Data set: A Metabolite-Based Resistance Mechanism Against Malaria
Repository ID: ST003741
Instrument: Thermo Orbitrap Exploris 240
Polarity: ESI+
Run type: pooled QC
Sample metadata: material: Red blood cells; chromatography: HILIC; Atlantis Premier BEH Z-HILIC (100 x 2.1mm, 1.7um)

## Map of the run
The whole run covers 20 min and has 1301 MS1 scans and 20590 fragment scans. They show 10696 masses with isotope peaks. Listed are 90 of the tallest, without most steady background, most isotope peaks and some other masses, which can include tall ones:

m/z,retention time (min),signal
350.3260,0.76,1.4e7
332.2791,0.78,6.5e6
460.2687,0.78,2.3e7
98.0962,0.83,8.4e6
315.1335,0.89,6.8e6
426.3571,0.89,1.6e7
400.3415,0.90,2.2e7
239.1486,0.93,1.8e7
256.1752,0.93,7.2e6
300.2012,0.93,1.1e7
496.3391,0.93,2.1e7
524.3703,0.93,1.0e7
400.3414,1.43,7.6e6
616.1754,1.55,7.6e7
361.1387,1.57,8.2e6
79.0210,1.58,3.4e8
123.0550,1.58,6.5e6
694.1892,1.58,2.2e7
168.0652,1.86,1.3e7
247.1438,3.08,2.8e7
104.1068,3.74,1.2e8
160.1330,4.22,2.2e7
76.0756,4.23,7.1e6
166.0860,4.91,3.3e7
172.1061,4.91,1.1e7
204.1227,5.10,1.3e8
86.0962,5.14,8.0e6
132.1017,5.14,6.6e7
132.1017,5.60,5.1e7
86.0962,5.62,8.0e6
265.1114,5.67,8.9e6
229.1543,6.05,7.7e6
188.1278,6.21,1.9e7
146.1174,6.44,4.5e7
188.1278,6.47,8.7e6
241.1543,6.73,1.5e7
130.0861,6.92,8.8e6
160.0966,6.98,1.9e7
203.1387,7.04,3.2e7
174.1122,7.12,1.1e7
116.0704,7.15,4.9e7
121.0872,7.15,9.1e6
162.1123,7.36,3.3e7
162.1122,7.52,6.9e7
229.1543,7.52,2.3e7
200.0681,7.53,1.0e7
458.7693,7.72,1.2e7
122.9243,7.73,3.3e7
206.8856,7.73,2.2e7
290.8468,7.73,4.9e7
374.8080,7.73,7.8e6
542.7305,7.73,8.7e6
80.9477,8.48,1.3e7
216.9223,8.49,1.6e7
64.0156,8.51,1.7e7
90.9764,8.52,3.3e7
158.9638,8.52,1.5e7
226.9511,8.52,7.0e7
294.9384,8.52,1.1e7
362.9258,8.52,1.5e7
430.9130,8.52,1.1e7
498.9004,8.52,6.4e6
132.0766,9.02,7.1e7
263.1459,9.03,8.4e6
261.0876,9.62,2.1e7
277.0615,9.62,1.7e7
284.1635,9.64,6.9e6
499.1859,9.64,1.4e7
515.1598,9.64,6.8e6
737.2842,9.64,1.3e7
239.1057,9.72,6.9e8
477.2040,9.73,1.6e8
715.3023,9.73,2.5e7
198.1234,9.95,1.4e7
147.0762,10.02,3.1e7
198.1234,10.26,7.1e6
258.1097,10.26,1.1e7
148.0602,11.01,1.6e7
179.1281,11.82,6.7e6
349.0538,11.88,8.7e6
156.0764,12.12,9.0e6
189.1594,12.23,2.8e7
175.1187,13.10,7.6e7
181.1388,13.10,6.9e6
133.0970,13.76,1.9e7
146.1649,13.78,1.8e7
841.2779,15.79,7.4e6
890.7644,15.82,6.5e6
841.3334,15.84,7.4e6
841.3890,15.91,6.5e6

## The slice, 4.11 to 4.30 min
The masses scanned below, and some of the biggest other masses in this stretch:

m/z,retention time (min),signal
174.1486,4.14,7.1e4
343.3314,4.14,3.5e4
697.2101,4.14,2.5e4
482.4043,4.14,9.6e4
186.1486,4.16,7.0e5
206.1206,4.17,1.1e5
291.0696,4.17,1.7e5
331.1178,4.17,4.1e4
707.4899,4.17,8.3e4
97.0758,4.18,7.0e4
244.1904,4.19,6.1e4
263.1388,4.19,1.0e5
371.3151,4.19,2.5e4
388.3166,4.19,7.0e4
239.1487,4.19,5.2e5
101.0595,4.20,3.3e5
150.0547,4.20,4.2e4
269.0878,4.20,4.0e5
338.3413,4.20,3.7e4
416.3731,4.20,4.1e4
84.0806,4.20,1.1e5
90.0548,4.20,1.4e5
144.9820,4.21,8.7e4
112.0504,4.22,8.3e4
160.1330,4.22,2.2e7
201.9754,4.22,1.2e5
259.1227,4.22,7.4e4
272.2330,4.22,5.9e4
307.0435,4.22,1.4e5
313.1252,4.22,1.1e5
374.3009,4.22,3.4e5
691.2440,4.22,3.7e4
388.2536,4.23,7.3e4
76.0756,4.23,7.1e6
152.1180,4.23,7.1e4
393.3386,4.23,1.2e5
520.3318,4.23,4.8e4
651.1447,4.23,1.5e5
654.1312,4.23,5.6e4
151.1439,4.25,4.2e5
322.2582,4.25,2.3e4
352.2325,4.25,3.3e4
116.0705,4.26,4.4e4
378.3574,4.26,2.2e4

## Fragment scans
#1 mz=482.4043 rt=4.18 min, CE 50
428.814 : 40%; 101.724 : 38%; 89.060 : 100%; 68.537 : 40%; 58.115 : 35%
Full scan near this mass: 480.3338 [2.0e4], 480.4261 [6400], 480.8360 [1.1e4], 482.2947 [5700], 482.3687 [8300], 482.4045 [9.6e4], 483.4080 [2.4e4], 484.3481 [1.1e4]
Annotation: Tentative composition C25H56NO7+. This scan alone may not settle the call. Much of the strong signal is not assigned to this ion.

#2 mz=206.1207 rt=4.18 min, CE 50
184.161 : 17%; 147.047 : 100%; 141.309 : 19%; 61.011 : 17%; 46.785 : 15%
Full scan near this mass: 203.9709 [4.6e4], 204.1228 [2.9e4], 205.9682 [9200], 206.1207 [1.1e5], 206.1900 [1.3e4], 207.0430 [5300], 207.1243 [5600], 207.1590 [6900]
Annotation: Tentative composition C9H20NO2S+.
Candidates for C9H20NO2S [M]+, with the chance of each: trimethyl(2-propan-2-ylsulfanylcarbonyloxyethyl)azanium, CC(C)SC(=O)OCC[N+](C)(C)C 0.10; not listed 0.90
Annotated peaks: 147.047: C6H11O2S+ loss of C3H9N; 61.011: C2H5S+

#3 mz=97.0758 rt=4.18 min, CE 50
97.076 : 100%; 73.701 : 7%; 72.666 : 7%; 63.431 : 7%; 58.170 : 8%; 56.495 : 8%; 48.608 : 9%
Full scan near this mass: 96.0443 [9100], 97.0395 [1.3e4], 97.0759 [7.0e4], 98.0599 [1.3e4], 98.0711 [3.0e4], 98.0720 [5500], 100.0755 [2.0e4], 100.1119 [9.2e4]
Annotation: Composition C5H9N2+; not identified further. This scan alone may not settle the call.

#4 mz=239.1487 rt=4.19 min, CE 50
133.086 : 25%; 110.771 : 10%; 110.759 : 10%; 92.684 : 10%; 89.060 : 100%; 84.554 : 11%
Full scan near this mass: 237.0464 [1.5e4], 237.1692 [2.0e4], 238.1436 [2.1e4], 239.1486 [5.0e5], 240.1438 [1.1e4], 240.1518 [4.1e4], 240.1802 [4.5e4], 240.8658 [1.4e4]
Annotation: Composition C10H23O6+; not identified further. This scan alone may not settle the call.
Candidates for C10H22O6 [M+H]+, with the chance of each: pentaethylene glycol, OCCOCCOCCOCCOCCO 0.45; not listed 0.55
Annotated peaks: 133.086: C6H13O3+; 89.060: C4H9O2+

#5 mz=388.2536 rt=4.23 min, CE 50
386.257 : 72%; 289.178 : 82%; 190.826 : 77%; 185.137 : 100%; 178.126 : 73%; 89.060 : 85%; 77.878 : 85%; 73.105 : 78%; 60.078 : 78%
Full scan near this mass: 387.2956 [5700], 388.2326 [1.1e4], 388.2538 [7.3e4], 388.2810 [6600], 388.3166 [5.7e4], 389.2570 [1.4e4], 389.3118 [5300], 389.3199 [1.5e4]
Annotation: Tentative composition C16H38NO9+. This scan alone may not settle the call. Much of the strong signal is not assigned to this ion. The spectrum may be mixed.

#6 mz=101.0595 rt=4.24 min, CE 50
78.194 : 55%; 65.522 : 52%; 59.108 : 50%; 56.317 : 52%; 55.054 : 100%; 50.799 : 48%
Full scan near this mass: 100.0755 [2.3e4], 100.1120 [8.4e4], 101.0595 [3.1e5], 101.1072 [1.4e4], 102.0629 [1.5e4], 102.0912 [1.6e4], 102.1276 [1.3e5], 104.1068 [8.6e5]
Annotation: Composition C5H9O2+; not identified further. This scan alone may not settle the call. Much of the strong signal is not assigned to this ion.

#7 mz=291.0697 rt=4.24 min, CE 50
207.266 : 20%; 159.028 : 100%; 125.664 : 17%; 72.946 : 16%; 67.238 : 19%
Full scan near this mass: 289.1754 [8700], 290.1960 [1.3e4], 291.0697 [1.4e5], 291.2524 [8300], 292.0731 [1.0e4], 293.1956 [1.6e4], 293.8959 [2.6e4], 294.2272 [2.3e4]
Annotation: Tentative composition C10H12N4NaO5+.
Candidates for C10H12N4O5 [M+Na]+, with the chance of each: Inosine, O=c1nc[nH]c2c1ncn2C1OC(CO)C(O)C1O 0.42; not listed 0.58
Annotated peaks: 159.028: C5H4N4NaO+

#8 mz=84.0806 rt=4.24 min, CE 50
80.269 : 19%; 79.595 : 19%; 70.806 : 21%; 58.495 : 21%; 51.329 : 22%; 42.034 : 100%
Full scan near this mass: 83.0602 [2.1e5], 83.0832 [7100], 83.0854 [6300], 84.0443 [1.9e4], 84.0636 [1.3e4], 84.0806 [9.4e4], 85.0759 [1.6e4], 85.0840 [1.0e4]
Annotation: Composition C5H10N+; not identified further. This scan alone may not settle the call.

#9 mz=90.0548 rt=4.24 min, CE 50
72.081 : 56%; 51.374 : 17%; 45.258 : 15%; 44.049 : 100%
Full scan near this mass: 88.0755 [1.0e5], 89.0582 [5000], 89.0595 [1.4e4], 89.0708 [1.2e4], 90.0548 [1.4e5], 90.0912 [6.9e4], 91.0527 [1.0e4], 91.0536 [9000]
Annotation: Tentatively Alanine, CC(N)C(=O)O (C3H7NO2, [M+H]+). Class: Carboxylic acids and derivatives.
Candidates for C3H7NO2 [M+H]+, with the chance of each: Alanine, CC(N)C(=O)O 0.50; Sarcosine, CNCC(=O)O 0.13; not listed 0.37
Annotated peaks: 44.049: C2H6N+ loss of CH2O2

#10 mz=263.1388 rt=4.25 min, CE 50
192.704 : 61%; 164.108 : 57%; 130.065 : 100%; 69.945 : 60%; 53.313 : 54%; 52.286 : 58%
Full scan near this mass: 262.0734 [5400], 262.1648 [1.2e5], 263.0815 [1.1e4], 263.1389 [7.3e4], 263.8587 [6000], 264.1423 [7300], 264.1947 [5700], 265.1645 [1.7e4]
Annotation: Composition C14H19N2O3+; not identified further. This scan alone may not settle the call. Much of the strong signal is not assigned to this ion.

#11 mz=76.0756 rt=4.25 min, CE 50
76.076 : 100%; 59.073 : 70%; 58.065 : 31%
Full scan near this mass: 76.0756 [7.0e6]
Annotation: Composition C3H10NO+; not identified further. Class: Organonitrogen compounds. Possibly formed in the source.
Annotated peaks: 76.076: C3H10NO+ precursor; 58.065: C3H8N+ loss of H2O

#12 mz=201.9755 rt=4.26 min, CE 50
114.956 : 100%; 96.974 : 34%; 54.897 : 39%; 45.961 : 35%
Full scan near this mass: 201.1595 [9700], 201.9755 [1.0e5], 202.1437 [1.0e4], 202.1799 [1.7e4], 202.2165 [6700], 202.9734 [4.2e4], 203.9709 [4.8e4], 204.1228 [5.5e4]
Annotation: Likely inorganic or metal-containing ion.

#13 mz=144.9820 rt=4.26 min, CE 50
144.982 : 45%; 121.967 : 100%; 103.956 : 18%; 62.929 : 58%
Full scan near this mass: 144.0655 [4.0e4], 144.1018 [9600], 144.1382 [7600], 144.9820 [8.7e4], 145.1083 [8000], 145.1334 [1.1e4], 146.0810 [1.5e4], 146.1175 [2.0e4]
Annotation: Likely inorganic or metal-containing ion. This scan alone may not settle the call.

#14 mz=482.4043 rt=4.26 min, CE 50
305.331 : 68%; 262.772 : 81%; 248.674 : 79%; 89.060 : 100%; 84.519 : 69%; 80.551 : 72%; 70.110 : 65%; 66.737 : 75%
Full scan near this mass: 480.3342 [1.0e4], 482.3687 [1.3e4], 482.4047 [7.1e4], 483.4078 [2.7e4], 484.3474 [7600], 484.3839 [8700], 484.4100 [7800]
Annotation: Tentative composition C25H56NO7+. This scan alone may not settle the call. Much of the strong signal is not assigned to this ion.

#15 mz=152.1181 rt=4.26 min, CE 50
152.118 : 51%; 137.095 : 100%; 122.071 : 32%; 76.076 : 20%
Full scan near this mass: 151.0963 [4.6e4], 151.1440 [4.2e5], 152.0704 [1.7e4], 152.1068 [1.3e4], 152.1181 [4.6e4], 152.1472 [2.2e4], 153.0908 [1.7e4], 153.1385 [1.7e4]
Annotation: Likely formula C8H13N3 ([M+H]+, ion C8H14N3+). The spectrum may be mixed.
Annotated peaks: 152.118: C8H14N3+ precursor; 137.095: C7H11N3+•; 122.071: C6H8N3+ loss of C2H6

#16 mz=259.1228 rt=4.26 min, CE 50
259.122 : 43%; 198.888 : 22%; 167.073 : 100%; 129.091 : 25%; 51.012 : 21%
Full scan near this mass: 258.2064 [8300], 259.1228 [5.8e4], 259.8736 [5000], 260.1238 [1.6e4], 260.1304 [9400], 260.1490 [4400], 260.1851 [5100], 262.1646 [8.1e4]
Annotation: Tentative composition C18H15N2+. This scan alone may not settle the call.
Annotated peaks: 259.122: C18H15N2+ precursor; 167.073: C12H9N+•

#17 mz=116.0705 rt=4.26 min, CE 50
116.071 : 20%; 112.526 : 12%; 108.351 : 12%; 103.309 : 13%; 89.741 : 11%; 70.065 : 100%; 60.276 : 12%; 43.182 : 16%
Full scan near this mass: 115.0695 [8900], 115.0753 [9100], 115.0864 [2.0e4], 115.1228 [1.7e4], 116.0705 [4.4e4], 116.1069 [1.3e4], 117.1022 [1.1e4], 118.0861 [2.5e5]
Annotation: Likely formula C5H9NO2 ([M+H]+, ion C5H10NO2+). Class: Carboxylic acids and derivatives. This scan alone may not settle the call.
Candidates for C5H9NO2 [M+H]+, with the chance of each: Proline, O=C(O)C1CCCN1 0.33; not listed 0.67
Annotated peaks: 116.071: C5H10NO2+ precursor; 70.065: C4H8N+ loss of CH2O2

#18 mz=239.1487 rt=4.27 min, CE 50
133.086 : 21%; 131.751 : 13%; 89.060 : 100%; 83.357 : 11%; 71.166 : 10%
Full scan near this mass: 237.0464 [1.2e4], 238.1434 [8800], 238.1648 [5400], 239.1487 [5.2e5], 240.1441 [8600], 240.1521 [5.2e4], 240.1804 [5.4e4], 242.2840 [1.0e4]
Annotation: Tentatively pentaethylene glycol, OCCOCCOCCOCCOCCO (C10H22O6, [M+H]+). This scan alone may not settle the call.
Candidates for C10H22O6 [M+H]+, with the chance of each: pentaethylene glycol, OCCOCCOCCOCCOCCO 0.61; not listed 0.39
Annotated peaks: 133.086: C6H13O3+; 89.060: C4H9O2+

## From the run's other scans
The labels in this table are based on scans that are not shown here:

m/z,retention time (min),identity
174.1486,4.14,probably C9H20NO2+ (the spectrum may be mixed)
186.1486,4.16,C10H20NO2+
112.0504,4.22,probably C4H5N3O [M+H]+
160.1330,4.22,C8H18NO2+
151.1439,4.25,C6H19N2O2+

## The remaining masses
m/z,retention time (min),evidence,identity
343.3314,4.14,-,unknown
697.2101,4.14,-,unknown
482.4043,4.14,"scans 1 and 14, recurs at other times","tentatively C25H56NO7+ (the spectrum may be mixed) (perhaps background, or a peak's tail)"
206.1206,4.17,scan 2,tentatively C9H20NO2S+
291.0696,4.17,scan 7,"tentatively C10H12N4NaO5+, which with 269.0878 and 307.0435 fits [M+Na]+ of C10H12N4O5"
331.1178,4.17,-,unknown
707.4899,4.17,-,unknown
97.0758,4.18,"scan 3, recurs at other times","probably C5H9N2+ (perhaps background, or a peak's tail)"
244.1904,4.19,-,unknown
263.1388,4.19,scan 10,probably C14H19N2O3+ (the spectrum may be mixed)
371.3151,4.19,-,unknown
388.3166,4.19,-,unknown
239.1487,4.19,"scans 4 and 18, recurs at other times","tentatively pentaethylene glycol, C10H22O6 [M+H]+, usually a lab contaminant (perhaps background, or a peak's tail)"
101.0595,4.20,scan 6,probably C5H9O2+ (the spectrum may be mixed)
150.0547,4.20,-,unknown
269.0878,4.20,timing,probably [M+H]+ of the molecule that gives 291.0696 (tentatively C10H12N4O5)
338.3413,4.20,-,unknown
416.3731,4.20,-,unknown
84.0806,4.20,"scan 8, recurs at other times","probably C5H10N+ (perhaps background, or a peak's tail)"
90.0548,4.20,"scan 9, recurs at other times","tentatively Alanine, C3H7NO2 [M+H]+ (perhaps background, or a peak's tail)"
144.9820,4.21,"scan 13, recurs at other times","probably an inorganic or metal-containing ion (perhaps background, or a peak's tail)"
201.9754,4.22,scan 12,probably an inorganic or metal-containing ion
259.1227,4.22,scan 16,tentatively C18H15N2+
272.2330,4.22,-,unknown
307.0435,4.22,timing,probably [M+K]+ of the molecule that gives 291.0696 (tentatively C10H12N4O5)
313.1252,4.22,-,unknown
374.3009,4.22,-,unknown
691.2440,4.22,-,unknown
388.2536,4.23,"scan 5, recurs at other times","tentatively C16H38NO9+ (the spectrum may be mixed) (perhaps background, or a peak's tail)"
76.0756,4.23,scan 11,C3H10NO+
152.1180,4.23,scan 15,probably C8H13N3 [M+H]+ (the spectrum may be mixed)
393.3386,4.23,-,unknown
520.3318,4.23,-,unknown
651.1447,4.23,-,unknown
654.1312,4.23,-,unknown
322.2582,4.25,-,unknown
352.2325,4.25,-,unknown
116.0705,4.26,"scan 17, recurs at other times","probably C5H9NO2 [M+H]+ (perhaps background, or a peak's tail)"
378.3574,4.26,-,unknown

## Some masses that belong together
- At 4.17 min, 3 masses probably come from one molecule, C10H12N4O5: 291.0696 [M+Na]+, 269.0878 [M+H]+ and 307.0435 [M+K]+.